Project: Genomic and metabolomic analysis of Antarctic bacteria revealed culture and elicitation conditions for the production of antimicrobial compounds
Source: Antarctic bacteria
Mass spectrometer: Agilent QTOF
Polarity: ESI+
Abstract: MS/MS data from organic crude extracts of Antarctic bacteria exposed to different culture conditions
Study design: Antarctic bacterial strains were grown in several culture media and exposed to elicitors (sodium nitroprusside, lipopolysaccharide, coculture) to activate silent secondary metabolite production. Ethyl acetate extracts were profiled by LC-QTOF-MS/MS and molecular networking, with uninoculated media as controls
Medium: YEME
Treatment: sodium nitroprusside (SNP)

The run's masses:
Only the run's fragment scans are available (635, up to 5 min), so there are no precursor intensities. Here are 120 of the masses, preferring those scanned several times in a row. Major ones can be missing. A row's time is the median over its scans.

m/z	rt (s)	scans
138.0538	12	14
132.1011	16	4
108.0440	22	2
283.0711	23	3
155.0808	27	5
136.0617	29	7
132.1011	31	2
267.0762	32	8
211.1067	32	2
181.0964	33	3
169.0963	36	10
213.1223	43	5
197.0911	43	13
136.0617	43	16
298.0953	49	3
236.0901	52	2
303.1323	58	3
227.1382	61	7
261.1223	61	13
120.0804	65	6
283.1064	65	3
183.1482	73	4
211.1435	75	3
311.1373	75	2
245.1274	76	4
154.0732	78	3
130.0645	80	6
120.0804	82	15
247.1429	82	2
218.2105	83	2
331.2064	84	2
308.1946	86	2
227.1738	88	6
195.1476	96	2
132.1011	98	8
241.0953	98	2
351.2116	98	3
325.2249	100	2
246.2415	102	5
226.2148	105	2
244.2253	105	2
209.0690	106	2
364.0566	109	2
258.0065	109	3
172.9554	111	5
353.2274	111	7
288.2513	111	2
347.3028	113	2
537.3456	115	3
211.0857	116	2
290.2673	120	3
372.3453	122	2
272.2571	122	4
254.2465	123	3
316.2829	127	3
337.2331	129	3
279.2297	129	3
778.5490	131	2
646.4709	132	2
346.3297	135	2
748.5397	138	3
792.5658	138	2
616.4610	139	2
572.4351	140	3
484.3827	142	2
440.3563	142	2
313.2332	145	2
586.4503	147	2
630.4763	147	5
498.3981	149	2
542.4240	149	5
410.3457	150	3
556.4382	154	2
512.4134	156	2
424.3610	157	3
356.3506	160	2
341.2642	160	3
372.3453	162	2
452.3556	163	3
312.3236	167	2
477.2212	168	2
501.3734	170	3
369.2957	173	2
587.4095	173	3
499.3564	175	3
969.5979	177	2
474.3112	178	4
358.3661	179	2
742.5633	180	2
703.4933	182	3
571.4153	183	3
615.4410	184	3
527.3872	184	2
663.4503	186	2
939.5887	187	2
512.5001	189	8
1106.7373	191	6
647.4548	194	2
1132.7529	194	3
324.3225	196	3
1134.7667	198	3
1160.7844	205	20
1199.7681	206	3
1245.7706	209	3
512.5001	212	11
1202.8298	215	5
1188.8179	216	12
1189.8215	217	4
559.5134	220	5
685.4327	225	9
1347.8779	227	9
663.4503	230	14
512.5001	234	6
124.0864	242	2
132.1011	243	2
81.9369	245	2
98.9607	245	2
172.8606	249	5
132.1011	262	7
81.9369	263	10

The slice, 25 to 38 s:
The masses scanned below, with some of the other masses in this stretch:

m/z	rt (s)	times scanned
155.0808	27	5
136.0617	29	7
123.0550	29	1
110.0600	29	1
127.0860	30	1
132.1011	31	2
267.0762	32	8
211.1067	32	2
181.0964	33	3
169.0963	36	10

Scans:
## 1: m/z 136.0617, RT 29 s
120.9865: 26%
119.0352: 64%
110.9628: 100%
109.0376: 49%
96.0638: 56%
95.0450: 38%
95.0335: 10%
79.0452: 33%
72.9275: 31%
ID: Ion formula probably C5H6N5+.

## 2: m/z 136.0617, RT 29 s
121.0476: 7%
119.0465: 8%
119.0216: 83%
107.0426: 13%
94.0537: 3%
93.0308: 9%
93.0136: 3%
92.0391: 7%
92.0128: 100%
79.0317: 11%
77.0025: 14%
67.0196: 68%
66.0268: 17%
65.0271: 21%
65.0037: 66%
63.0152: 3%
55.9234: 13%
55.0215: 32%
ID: Ion formula probably C5H6N5+. This scan alone may not settle the call. Some main peaks are unassigned, so the spectrum may be mixed.

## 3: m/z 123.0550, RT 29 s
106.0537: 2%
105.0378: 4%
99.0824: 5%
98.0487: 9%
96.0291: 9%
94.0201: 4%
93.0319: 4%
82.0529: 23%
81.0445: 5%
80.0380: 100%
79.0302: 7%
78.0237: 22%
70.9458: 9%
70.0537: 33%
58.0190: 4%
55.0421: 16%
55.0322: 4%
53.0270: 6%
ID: Ion C6H7N2O+, likely [M+H]+ of C6H6N2O; structure open. Estimated probability 0.76.
Structure candidates for C6H6N2O [M+H]+, most likely first:
- 2-Acetylpyrazine, CC(=O)c1cnccn1 0.13
- 3-methyl-1H-pyrrolo[3,4-c][1,2]oxazole, Cc1o[nH]c2cncc1-2 0.04
- none of these 0.83

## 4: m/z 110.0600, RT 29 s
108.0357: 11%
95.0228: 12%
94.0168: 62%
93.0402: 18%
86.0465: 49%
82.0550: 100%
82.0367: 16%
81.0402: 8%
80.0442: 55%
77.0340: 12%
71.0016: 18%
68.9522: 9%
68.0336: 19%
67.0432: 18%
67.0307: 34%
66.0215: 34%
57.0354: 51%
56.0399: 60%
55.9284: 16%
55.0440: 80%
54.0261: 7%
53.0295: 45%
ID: The ion is C6H8NO+. This scan alone may not settle the call. Some main peaks are unassigned, so the spectrum may be mixed.

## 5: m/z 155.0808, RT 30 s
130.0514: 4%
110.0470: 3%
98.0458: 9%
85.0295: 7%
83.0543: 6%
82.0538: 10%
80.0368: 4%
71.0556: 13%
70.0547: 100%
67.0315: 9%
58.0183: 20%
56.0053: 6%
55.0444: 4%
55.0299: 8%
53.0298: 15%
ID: Ion formula probably C7H11N2O2+. This scan alone may not settle the call. Some main peaks are unassigned, so the spectrum may be mixed.

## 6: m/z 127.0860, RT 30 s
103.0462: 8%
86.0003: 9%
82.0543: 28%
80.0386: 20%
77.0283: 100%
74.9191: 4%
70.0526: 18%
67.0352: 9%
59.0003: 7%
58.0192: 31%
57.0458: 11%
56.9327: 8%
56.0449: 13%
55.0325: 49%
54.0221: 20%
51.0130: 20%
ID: The ion is C6H11N2O+. This scan alone may not settle the call. Some main peaks are unassigned, so the spectrum may be mixed.

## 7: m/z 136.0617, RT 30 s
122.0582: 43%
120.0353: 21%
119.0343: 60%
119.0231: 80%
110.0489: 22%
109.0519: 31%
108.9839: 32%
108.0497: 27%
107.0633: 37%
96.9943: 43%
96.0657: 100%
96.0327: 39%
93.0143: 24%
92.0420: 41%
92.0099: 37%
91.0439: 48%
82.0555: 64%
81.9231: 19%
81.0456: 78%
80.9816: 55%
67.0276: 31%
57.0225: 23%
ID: Ion formula probably C5H6N5+.

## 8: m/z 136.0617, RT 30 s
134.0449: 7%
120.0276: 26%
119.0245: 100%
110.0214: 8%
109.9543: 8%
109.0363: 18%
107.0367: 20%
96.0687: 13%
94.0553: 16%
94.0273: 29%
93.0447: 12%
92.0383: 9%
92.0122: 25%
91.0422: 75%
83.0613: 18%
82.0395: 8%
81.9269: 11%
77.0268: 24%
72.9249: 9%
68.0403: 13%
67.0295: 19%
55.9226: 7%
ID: Ion formula probably C5H6N5+. This scan alone may not settle the call.

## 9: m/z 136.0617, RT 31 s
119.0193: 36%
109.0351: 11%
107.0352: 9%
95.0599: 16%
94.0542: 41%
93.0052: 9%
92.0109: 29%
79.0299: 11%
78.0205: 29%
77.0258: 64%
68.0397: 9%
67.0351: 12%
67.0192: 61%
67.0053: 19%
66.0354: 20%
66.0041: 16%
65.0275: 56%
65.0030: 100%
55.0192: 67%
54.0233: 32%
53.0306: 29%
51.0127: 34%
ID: Ion formula probably C5H6N5+. This scan alone may not settle the call. Some main peaks are unassigned, so the spectrum may be mixed.

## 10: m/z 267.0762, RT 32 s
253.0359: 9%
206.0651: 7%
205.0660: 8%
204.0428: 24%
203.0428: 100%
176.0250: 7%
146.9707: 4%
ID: Ion formula probably C10H16N2NaO3S+. This scan alone may not settle the call. Estimated probability 0.69.
Structure candidates for C10H16N2O3S [M+Na]+, most likely first:
- Cyclo(L-Pro-OMet), C[S+]([O-])CCC1NC(=O)C2CCCN2C1=O 0.26
- none of these 0.74

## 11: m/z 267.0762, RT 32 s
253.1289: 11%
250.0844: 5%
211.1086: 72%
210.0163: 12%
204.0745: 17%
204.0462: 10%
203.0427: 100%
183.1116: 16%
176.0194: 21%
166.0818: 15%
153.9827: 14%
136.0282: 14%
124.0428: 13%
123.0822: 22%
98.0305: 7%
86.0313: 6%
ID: Ion formula probably C10H16N2NaO3S+. This scan alone may not settle the call. Estimated probability 0.69.
Structure candidates for C10H16N2O3S [M+Na]+, most likely first:
- Cyclo(L-Pro-OMet), C[S+]([O-])CCC1NC(=O)C2CCCN2C1=O 0.26
- none of these 0.74

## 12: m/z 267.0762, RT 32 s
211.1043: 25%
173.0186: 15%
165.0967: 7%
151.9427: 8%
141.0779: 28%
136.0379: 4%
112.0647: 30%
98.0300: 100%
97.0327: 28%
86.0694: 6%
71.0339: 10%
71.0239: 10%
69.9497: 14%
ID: Ion formula probably C10H16N2NaO3S+. This scan alone may not settle the call. Some main peaks are unassigned, so the spectrum may be mixed.

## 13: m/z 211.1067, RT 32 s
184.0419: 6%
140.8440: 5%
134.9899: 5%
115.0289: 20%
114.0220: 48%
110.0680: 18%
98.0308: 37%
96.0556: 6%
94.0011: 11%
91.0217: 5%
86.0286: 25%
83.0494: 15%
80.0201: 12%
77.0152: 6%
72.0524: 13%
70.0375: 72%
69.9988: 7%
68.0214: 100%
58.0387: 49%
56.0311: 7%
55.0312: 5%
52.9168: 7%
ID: The ion is C10H15N2O3+. This scan alone may not settle the call. Some main peaks are unassigned, so the spectrum may be mixed.

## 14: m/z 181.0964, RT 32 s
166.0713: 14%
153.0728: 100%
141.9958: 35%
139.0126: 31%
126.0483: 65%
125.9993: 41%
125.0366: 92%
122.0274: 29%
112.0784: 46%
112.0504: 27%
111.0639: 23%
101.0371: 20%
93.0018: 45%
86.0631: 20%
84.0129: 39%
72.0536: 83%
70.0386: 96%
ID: The ion is C9H13N2O2+. This scan alone may not settle the call.

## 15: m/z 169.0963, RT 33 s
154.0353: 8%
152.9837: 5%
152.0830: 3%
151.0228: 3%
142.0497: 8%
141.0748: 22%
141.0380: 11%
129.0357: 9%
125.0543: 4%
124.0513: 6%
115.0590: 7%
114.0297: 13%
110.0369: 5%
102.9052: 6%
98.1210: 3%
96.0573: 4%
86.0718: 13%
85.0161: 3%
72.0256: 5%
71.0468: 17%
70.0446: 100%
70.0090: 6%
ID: Ion formula probably C8H13N2O2+.

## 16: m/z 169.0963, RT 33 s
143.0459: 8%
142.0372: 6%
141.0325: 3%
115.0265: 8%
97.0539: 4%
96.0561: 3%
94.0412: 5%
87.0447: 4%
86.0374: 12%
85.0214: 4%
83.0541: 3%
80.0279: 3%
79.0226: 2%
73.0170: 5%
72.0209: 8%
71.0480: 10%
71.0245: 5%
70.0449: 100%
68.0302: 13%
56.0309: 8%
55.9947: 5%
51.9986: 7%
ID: Ion formula probably C8H13N2O2+. This scan alone may not settle the call. Some main peaks are unassigned, so the spectrum may be mixed.

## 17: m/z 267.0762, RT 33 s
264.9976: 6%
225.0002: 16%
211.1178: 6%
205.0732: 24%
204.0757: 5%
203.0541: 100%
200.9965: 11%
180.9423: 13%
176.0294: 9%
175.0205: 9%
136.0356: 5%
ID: Ion formula probably C10H16N2NaO3S+. This scan alone may not settle the call. Estimated probability 0.69.
Structure candidates for C10H16N2O3S [M+Na]+, most likely first:
- Cyclo(L-Pro-OMet), C[S+]([O-])CCC1NC(=O)C2CCCN2C1=O 0.26
- none of these 0.74

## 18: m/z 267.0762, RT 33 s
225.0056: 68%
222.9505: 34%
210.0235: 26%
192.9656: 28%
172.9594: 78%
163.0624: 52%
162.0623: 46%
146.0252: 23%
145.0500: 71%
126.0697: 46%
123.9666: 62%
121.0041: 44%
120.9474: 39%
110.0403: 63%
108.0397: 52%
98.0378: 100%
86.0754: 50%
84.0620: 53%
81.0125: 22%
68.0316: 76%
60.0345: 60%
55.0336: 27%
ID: Ion formula probably C10H16N2NaO3S+. This scan alone may not settle the call. Some main peaks are unassigned, so the spectrum may be mixed.

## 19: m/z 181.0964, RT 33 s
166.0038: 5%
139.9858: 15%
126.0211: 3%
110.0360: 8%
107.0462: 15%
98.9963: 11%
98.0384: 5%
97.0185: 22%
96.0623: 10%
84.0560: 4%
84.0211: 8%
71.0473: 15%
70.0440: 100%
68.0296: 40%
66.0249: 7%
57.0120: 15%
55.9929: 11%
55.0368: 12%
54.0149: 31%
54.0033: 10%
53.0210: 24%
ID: Ion formula probably C9H13N2O2+. This scan alone may not settle the call. Some main peaks are unassigned, so the spectrum may be mixed.

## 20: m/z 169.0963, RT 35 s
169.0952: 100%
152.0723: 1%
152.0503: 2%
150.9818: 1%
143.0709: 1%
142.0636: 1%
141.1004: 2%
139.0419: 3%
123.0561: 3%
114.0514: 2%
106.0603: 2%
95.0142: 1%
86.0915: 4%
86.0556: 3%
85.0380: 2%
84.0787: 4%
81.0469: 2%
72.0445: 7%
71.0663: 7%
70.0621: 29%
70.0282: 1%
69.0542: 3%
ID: The ion is C8H13N2O2+. This scan alone may not settle the call.

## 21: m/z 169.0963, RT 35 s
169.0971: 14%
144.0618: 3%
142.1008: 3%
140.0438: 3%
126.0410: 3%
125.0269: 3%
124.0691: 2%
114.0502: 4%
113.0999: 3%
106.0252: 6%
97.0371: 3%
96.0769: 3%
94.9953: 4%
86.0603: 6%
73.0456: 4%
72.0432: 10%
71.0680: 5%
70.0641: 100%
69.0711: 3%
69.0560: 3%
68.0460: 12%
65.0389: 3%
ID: Ion C8H13N2O2+, likely [M+H]+ of C8H12N2O2; structure open. This scan alone may not settle the call. Estimated probability 0.91.

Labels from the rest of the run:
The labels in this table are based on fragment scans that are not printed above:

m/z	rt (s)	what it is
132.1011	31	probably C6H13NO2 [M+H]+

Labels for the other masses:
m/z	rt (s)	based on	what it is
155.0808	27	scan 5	tentatively C7H11N2O2+ (the spectrum may be mixed)
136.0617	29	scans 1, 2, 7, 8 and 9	tentatively C5H6N5+
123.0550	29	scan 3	probably C6H6N2O [M+H]+
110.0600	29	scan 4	probably C6H8NO+ (the spectrum may be mixed)
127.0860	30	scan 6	probably C6H11N2O+ (the spectrum may be mixed)
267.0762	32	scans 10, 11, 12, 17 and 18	tentatively C10H16N2NaO3S+
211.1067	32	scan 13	probably C10H15N2O3+ (the spectrum may be mixed)
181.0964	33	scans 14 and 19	probably C9H13N2O2+
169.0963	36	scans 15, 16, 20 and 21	probably C8H12N2O2 [M+H]+